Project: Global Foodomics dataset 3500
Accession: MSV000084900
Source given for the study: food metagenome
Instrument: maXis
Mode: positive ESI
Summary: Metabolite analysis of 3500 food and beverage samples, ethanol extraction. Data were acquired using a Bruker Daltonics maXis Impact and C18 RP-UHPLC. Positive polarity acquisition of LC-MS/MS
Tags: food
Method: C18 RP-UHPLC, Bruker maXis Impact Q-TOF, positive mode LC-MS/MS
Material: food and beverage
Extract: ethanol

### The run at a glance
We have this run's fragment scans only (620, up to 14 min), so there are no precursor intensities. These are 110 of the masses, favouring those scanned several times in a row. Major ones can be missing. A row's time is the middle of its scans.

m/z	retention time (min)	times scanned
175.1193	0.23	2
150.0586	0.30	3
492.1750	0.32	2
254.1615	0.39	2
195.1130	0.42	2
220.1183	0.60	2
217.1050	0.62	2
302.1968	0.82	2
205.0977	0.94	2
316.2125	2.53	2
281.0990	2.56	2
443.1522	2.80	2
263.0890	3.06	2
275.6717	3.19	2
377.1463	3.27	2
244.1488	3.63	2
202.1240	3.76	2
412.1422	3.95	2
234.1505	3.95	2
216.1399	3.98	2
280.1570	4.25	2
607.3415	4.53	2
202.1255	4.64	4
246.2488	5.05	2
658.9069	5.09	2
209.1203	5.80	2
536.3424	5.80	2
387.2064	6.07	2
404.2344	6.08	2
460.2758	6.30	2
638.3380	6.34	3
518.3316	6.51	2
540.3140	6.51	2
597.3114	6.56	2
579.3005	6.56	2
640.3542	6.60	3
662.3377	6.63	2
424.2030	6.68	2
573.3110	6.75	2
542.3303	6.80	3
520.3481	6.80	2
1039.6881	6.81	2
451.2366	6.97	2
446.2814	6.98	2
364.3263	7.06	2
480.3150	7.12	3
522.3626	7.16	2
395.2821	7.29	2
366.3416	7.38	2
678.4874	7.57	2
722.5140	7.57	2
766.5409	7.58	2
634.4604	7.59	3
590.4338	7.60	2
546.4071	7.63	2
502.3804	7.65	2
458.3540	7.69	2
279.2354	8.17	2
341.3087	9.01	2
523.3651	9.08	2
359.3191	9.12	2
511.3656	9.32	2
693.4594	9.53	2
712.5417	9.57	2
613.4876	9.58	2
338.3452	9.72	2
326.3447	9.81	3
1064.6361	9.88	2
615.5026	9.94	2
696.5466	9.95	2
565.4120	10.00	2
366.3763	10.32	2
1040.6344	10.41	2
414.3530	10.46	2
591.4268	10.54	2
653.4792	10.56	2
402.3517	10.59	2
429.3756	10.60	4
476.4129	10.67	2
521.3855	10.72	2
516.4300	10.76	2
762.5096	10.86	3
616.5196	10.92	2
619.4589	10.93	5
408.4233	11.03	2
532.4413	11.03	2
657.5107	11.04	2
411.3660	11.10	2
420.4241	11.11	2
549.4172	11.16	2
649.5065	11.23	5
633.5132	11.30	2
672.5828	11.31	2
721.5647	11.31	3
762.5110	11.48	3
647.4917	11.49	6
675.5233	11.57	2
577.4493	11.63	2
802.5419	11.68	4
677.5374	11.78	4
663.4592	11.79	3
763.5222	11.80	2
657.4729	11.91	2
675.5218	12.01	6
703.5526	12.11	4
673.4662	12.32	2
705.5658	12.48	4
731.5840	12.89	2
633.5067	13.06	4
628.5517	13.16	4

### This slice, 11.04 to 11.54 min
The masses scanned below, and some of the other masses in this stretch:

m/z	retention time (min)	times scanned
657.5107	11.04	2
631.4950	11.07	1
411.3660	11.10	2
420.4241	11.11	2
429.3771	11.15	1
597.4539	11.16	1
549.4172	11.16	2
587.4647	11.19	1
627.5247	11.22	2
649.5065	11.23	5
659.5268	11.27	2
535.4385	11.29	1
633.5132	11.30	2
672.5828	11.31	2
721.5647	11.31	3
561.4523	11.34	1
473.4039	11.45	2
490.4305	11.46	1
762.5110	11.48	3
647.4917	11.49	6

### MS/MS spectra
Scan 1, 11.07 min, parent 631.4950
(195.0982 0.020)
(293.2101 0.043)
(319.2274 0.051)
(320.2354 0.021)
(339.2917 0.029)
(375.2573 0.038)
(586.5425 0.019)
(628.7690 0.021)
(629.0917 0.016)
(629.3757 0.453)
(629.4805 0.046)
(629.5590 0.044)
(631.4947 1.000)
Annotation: Tentative composition C37H68NaO6+. This scan alone may not settle the call.

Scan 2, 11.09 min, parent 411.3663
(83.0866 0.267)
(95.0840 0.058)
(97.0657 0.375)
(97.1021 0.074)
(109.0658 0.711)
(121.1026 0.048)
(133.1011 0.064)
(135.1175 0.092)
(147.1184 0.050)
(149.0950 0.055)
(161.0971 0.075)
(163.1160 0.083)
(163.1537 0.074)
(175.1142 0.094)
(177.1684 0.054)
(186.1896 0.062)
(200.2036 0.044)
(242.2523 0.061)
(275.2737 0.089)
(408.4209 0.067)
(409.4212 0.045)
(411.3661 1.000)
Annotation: Ion C29H47O+, likely [M+H]+ of C29H46O; structure open. Estimated probability 0.76. Class: Steroids and steroid derivatives.
Structure candidates for C29H46O [M+H]+, most likely first:
- Stigmasta-4,22-dien-3-one, CCC(C=CC(C)C1CCC2C3CCC4=CC(=O)CCC4(C)C3CCC12C)C(C)C: 0.51
- C=C(CCC(C)C1CCC2C3CCC4=CC(=O)CCC4(C)C3CCC12C)C(C)CC: 0.04
- C=C(CCC(C)C1CCC2C3CCC4=CC(=O)CCC4(C)C3CCC12C)C(C)(C)C: 0.03
- not listed: 0.42
Annotated peaks:
- 411.3661 C29H47O+ precursor
- 275.2737 C20H35+
- 175.1142 C12H15O+
- 161.0971 C11H13O+
- 147.1184 C11H15+
- 135.1175 C10H15+
- 133.1011 C10H13+
- 121.1026 C9H13+
- 109.0658 C7H9O+
- 97.1021 C7H13+
- 97.0657 C6H9O+
- 83.0866 C6H11+

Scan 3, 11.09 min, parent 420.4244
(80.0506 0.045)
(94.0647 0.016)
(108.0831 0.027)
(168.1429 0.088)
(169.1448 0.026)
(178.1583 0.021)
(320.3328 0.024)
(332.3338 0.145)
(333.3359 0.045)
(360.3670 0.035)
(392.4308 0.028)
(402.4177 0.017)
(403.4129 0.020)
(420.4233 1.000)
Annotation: Neutral losses: H2O to 402.4177, CO to 392.4308. Low-mass fragments fit 80.0506 C5H6N+. Formula: undetermined. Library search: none.

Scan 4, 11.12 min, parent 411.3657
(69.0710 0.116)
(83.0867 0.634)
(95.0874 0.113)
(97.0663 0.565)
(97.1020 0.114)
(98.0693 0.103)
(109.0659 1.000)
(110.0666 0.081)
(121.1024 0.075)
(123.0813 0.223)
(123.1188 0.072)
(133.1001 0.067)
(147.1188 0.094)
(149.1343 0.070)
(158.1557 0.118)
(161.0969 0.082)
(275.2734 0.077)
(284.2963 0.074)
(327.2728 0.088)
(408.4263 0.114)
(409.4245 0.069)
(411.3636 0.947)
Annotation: Ion C29H47O+, likely [M+H]+ of C29H46O; structure open. Estimated probability 0.91. Class: Steroids and steroid derivatives.
Structure candidates for C29H46O [M+H]+, most likely first:
- Stigmasta-4,22-dien-3-one, CCC(C=CC(C)C1CCC2C3CCC4=CC(=O)CCC4(C)C3CCC12C)C(C)C: 0.49
- C=C(C)C(C)(C)CCC(C)C1CCC2C3CCC4=CC(=O)CCC4(C)C3CCC12C: 0.04
- CCC(=CCC(C)C)C(C)C1CCC2C3CCC4=CC(=O)CCC4(C)C3CCC12C: 0.04
- not listed: 0.43
Annotated peaks:
- 411.3636 C29H47O+ precursor
- 327.2728 C23H35O+ (C6H12 lost)
- 275.2734 C20H35+
- 161.0969 C11H13O+
- 149.1343 C11H17+
- 147.1188 C11H15+
- 133.1001 C10H13+
- 123.1188 C9H15+
- 123.0813 C8H11O+
- 121.1024 C9H13+
- 109.0659 C7H9O+
- 97.1020 C7H13+
- 97.0663 C6H9O+
- 95.0874 C7H11+
- 83.0867 C6H11+
- 69.0710 C5H9+

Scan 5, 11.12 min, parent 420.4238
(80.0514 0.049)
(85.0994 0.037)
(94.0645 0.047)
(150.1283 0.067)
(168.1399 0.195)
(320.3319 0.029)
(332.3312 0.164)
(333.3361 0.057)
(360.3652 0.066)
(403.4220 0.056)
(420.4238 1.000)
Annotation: Ranked ion formulas (unconfirmed): C28H54NO+, score 0.66. If right, neutral C28H53NO, [M+H]+. Under C28H54NO+: fragments: 360.3652 C25H46N+, 332.3312 C23H42N+, 320.3319 C22H42N+, 168.1399 C10H18NO+, 150.1283 C10H16N+, 94.0645 C6H8N+, 80.0514 C5H6N+. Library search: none.

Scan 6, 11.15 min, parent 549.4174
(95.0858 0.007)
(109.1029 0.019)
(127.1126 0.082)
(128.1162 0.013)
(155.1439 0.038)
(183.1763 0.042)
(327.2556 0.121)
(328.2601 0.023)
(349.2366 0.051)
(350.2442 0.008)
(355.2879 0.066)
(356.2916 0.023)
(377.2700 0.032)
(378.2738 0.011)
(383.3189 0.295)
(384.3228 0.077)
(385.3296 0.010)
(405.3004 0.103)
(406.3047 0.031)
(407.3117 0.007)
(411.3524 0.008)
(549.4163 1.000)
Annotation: Ion C31H58NaO6+, likely [M+Na]+ of C31H58O6; structure open. Estimated probability 0.93. Class: Glycerolipids. This scan alone may not settle the call.
Annotated peaks:
- 549.4163 C31H58NaO6+ precursor
- 405.3004 C23H42NaO4+
- 377.2700 C21H38NaO4+
- 355.2879 C21H39O4+
- 349.2366 C19H34NaO4+
- 183.1763 C12H23O+
- 155.1439 C10H19O+
- 127.1126 C8H15O+
- 109.1029 C8H13+

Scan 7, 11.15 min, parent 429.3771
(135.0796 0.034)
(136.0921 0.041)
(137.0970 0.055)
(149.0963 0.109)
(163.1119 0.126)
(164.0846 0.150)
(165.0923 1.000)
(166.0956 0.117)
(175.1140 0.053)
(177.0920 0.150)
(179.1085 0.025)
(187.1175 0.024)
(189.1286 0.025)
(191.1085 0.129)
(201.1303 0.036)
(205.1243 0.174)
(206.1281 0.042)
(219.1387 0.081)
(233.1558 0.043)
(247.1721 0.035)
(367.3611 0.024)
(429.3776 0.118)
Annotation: Ion C29H49O2+, likely [M+H]+ of C29H48O2; structure open. Estimated probability 0.74. Class: Prenol lipids.
Annotated peaks:
- 429.3776 C29H49O2+ precursor
- 233.1558 C15H21O2+
- 219.1387 C14H19O2+
- 205.1243 C13H17O2+
- 191.1085 C12H15O2+
- 177.0920 C11H13O2+
- 175.1140 C12H15O+
- 165.0923 C10H13O2+
- 163.1119 C11H15O+
- 149.0963 C10H13O+
- 137.0970 C9H13O+

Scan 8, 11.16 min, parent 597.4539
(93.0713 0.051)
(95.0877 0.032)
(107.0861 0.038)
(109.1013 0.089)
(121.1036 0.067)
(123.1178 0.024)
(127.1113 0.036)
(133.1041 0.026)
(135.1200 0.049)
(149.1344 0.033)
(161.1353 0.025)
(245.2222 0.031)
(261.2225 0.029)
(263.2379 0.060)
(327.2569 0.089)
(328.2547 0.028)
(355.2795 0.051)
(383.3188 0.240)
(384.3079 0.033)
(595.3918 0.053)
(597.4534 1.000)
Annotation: Low-mass fragments fit 149.1344 C11H17+, 123.1178 C9H15+, 95.0877 C7H11+, 93.0713 C7H9+. Formula: undetermined. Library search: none.

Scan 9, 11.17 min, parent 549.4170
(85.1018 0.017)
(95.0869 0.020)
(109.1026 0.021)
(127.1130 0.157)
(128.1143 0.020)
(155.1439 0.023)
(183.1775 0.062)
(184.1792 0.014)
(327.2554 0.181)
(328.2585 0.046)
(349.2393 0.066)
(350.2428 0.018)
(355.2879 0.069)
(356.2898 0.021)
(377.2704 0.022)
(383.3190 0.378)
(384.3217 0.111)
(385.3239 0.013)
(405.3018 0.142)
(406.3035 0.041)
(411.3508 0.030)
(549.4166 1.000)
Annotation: Ion C31H58NaO6+, likely [M+Na]+ of C31H58O6; structure open. Estimated probability 0.93. Class: Glycerolipids. This scan alone may not settle the call.
Annotated peaks:
- 549.4166 C31H58NaO6+ precursor
- 405.3018 C23H42NaO4+
- 377.2704 C21H38NaO4+
- 355.2879 C21H39O4+
- 349.2393 C19H34NaO4+
- 155.1439 C10H19O+
- 127.1130 C8H15O+
- 109.1026 C8H13+
- 95.0869 C7H11+
- 85.1018 C6H13+

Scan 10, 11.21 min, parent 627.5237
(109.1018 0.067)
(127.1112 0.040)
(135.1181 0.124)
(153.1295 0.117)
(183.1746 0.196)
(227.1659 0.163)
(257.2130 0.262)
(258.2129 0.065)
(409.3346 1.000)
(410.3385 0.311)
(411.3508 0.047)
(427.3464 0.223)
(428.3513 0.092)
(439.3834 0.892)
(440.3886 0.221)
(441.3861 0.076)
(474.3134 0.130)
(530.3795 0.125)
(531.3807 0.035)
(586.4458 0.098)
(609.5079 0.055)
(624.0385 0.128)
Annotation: Tentative composition C37H71O7+.
Annotated peaks:
- 609.5079 C37H69O6+ (H2O lost)
- 439.3834 C27H51O4+
- 427.3464 C25H47O5+
- 411.3508 C25H47O4+
- 409.3346 C25H45O4+
- 257.2130 C15H29O3+
- 227.1659 C13H23O3+
- 183.1746 C12H23O+
- 153.1295 C10H17O+
- 135.1181 C10H15+
- 127.1112 C8H15O+
- 109.1018 C8H13+

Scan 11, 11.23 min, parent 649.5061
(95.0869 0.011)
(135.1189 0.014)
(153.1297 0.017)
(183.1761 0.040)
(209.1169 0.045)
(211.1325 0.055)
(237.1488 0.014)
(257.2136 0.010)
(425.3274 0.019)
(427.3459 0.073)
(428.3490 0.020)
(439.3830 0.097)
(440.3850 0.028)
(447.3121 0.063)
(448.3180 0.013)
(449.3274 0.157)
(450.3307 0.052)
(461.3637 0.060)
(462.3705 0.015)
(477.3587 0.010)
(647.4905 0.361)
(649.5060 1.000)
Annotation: Ranked ion formulas (unconfirmed): C39H69O7+, score 0.62. If right, neutral C39H68O7, [M+H]+. Under C39H69O7+: assigned product ions: 461.3637 C29H49O4+, 449.3274 C27H45O5+, 447.3121 C27H43O5+, 439.3830 C27H51O4+, 427.3459 C25H47O5+, 425.3274 C25H45O5+, 211.1325 C12H19O3+, 209.1169 C12H17O3+, 183.1761 C12H23O+, 153.1297 C10H17O+. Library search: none.

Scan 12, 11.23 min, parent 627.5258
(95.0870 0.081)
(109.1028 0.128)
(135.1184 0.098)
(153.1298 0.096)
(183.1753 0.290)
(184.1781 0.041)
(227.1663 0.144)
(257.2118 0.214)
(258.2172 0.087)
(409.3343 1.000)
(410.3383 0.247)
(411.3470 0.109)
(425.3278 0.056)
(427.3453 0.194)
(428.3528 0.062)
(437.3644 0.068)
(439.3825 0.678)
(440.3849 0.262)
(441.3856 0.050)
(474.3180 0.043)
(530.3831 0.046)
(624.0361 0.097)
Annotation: Tentative composition C37H71O7+.
Annotated peaks:
- 439.3825 C27H51O4+
- 437.3644 C27H49O4+
- 427.3453 C25H47O5+
- 425.3278 C25H45O5+
- 411.3470 C25H47O4+
- 409.3343 C25H45O4+
- 257.2118 C15H29O3+
- 227.1663 C13H23O3+
- 183.1753 C12H23O+
- 153.1298 C10H17O+
- 135.1184 C10H15+
- 109.1028 C8H13+
- 95.0870 C7H11+

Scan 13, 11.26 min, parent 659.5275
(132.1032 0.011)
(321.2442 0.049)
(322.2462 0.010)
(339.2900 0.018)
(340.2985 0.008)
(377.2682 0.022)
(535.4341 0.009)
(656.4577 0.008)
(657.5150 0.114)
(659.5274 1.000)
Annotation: The ion is C39H72NaO6+.

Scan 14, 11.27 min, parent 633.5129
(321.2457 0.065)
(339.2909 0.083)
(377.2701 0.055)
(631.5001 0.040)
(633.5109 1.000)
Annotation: Tentatively the lipid HexCer 28:1;O2 (C34H65NO8, [M+NH4]+). This scan alone may not settle the call. Estimated probability 0.64.
Annotated peaks:
- 633.5109 C34H69N2O8+ precursor
- 377.2701 C18H37N2O6+
- 339.2909 C21H39O3+
- 321.2457 C20H33O3+

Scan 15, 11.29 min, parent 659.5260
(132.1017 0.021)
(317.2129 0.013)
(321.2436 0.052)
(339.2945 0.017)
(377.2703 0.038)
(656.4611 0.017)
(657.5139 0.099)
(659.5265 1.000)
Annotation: Tentative composition C39H72NaO6+. This scan alone may not settle the call.

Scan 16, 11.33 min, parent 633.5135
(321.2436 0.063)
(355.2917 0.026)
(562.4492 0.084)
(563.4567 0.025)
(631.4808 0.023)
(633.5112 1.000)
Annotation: Tentatively the lipid HexCer 28:1;O2 (C34H65NO8, [M+NH4]+). This scan alone may not settle the call. Estimated probability 0.64.
Annotated peaks:
- 633.5112 C34H69N2O8+ precursor
- 563.4567 C31H63O8+ (C3H6N2 lost)
- 562.4492 C34H60NO5+
- 321.2436 C20H33O3+

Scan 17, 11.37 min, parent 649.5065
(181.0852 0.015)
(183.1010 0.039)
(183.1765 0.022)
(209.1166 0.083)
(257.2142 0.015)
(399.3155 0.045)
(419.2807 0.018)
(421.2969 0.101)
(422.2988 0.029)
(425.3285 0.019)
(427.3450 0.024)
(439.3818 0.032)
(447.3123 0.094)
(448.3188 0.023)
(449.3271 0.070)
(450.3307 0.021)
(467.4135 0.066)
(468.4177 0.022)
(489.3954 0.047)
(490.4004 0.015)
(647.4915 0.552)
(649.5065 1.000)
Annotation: Ranked ion formulas (unconfirmed): C39H69O7+, score 0.65. If right, neutral C39H68O7, [M+H]+. Under C39H69O7+: assigned product ions: 489.3954 C31H53O4+, 467.4135 C29H55O4+, 449.3271 C27H45O5+, 447.3123 C27H43O5+, 439.3818 C27H51O4+, 427.3450 C25H47O5+, 421.2969 C25H41O5+, 399.3155 C23H43O5+, 209.1166 C12H17O3+, 183.1765 C12H23O+, 183.1010 C10H15O3+. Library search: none.

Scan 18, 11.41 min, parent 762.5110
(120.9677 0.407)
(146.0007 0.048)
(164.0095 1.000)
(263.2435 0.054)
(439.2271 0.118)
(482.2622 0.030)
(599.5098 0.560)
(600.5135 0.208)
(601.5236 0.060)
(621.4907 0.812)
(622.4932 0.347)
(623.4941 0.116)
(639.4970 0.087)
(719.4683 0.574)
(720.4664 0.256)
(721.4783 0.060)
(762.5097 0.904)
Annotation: Ion C41H74NNaO8P+, likely [M+Na]+ of C41H74NO8P; structure open. Estimated probability 0.95. Class: Glycerophospholipids.
Annotated peaks:
- 762.5097 C41H74NNaO8P+ precursor
- 720.4664 C38H68NNaO8P+ (C3H6 lost)
- 719.4683 C39H69NaO8P+ (C2H5N lost)
- 164.0095 C2H8NNaO4P+
- 146.0007 C4H5NO3P+
- 120.9677 C2H2O4P+

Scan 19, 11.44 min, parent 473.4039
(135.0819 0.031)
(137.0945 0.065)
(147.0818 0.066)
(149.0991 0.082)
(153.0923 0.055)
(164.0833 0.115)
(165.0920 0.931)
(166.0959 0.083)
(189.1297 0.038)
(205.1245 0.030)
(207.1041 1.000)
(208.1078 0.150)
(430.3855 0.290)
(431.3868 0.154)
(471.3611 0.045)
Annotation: [M+H]+ of C31H52O3: alpha-TOCHOPHERYL ACETATE, CC(=O)Oc1c(C)c(C)c2c(c1C)CCC(C)(CCCC(C)CCCC(C)CCCC(C)C)O2, or an isomer much like it. Estimated probability 0.91. Class: Prenol lipids. This scan alone may not settle the call.
Structure candidates for C31H52O3 [M+H]+, most likely first:
- alpha-TOCHOPHERYL ACETATE, CC(=O)Oc1c(C)c(C)c2c(c1C)CCC(C)(CCCC(C)CCCC(C)CCCC(C)C)O2: 0.36
- Cc1c(C)c2c(c(C)c1OCC=O)CCC(C)(CCCC(C)CCCC(C)CCCC(C)C)O2: 0.11
- CCC1COc2c(C)c(C)c(OC(C)=O)c(C)c2C1CCC(C)CCCC(C)CCCC(C)C: 0.08
- CC(=O)Oc1c(C)c(C)c2c(c1C)CC(C)(C)C(CCC(C)CCCC(C)CCCC(C)C)O2: 0.06
- not listed: 0.39
Annotated peaks:
- 431.3868 C29H51O2+ (C2H2O lost)
- 207.1041 C12H15O3+
- 165.0920 C10H13O2+
- 153.0923 C9H13O2+
- 147.0818 C10H11O+

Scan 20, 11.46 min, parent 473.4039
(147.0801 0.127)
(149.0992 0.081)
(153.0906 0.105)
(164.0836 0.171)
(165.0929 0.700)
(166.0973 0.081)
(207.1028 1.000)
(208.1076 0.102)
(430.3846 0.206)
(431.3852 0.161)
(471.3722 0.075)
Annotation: [M+H]+ of C31H52O3: alpha-TOCHOPHERYL ACETATE, CC(=O)Oc1c(C)c(C)c2c(c1C)CCC(C)(CCCC(C)CCCC(C)CCCC(C)C)O2, or an isomer much like it. Estimated probability 0.99. Class: Prenol lipids.
Structure candidates for C31H52O3 [M+H]+, most likely first:
- alpha-TOCHOPHERYL ACETATE, CC(=O)Oc1c(C)c(C)c2c(c1C)CCC(C)(CCCC(C)CCCC(C)CCCC(C)C)O2: 0.40
- Cc1c(C)c2c(c(C)c1OCC=O)CCC(C)(CCCC(C)CCCC(C)CCCC(C)C)O2: 0.13
- CCC1COc2c(C)c(C)c(OC(C)=O)c(C)c2C1CCC(C)CCCC(C)CCCC(C)C: 0.09
- CC(=O)Oc1c(C)c(C)c2c(c1C)CC(C)(C)C(CCC(C)CCCC(C)CCCC(C)C)O2: 0.06
- not listed: 0.32
Annotated peaks:
- 207.1028 C12H15O3+
- 165.0929 C10H13O2+
- 153.0906 C9H13O2+
- 147.0801 C10H11O+

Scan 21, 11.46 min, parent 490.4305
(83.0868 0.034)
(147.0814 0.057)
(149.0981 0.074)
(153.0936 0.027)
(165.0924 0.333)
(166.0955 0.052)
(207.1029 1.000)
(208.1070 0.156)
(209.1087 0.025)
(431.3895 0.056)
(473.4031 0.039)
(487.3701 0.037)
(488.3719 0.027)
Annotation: Comes out with scan 19, and the two masses fit one molecule, C31H52O3, as [M+H]+ there and [M+NH4]+ here. [M+NH4]+ of C31H52O3; a weak lead is alpha-TOCHOPHERYL ACETATE, CC(=O)Oc1c(C)c(C)c2c(c1C)CCC(C)(CCCC(C)CCCC(C)CCCC(C)C)O2 or something close to it. This scan alone may not settle the call. Estimated probability 0.68.
Structure candidates for C31H52O3 [M+NH4]+, most likely first:
- alpha-TOCHOPHERYL ACETATE, CC(=O)Oc1c(C)c(C)c2c(c1C)CCC(C)(CCCC(C)CCCC(C)CCCC(C)C)O2: 0.39
- CCCCCCCCCCCCCCCCC1(C)CCc2c(C)c(OC(C)=O)c(C)c(C)c2O1: 0.03
- CC(=O)Oc1c(C)c(C)c2c(c1C)CCC(C)(CCCCC(C)CCCC(C)CCC(C)C)O2: 0.03
- not listed: 0.55
Annotated peaks:
- 431.3895 C29H51O2+ (C2H5NO lost)
- 207.1029 C12H15O3+
- 165.0924 C10H13O2+
- 149.0981 C10H13O+
- 147.0814 C10H11O+

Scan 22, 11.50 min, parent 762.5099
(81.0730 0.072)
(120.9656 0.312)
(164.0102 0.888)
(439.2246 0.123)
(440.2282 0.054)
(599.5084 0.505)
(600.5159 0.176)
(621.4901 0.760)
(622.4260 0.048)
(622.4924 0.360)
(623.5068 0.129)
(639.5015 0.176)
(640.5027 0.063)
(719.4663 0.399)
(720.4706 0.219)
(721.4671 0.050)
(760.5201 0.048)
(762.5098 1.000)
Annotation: Ion C41H74NNaO8P+, likely [M+Na]+ of C41H74NO8P; structure open. Estimated probability 0.94. Class: Glycerophospholipids.
Annotated peaks:
- 762.5098 C41H74NNaO8P+ precursor
- 719.4663 C39H69NaO8P+ (C2H5N lost)

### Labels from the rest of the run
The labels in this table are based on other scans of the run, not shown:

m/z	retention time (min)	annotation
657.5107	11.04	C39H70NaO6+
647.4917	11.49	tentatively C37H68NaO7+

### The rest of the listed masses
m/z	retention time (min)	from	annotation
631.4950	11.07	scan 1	tentatively C37H68NaO6+
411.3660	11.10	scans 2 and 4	probably C29H46O [M+H]+
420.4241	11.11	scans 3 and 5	unassigned
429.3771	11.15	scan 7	probably C29H48O2 [M+H]+
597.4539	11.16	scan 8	unassigned
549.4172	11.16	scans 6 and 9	probably C31H58O6 [M+Na]+
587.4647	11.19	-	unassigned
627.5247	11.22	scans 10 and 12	tentatively C37H71O7+
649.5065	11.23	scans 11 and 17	unassigned
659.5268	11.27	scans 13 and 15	probably C39H72NaO6+
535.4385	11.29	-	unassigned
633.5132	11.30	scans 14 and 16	tentatively HexCer 28:1;O2, C34H65NO8 [M+NH4]+
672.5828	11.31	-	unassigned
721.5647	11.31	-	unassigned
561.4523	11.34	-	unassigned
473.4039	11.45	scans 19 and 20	likely alpha-TOCHOPHERYL ACETATE or an isomer, C31H52O3 [M+H]+
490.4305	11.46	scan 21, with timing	probably [M+NH4]+ of the molecule that gives 473.4039 (likely alpha-TOCHOPHERYL ACETATE or an isomer)
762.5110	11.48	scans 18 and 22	probably C41H74NO8P [M+Na]+

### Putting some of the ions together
- At 11.45 min, 2 masses probably come from one molecule, likely alpha-TOCHOPHERYL ACETATE or an isomer (C31H52O3): 473.4039 [M+H]+ and 490.4305 [M+NH4]+.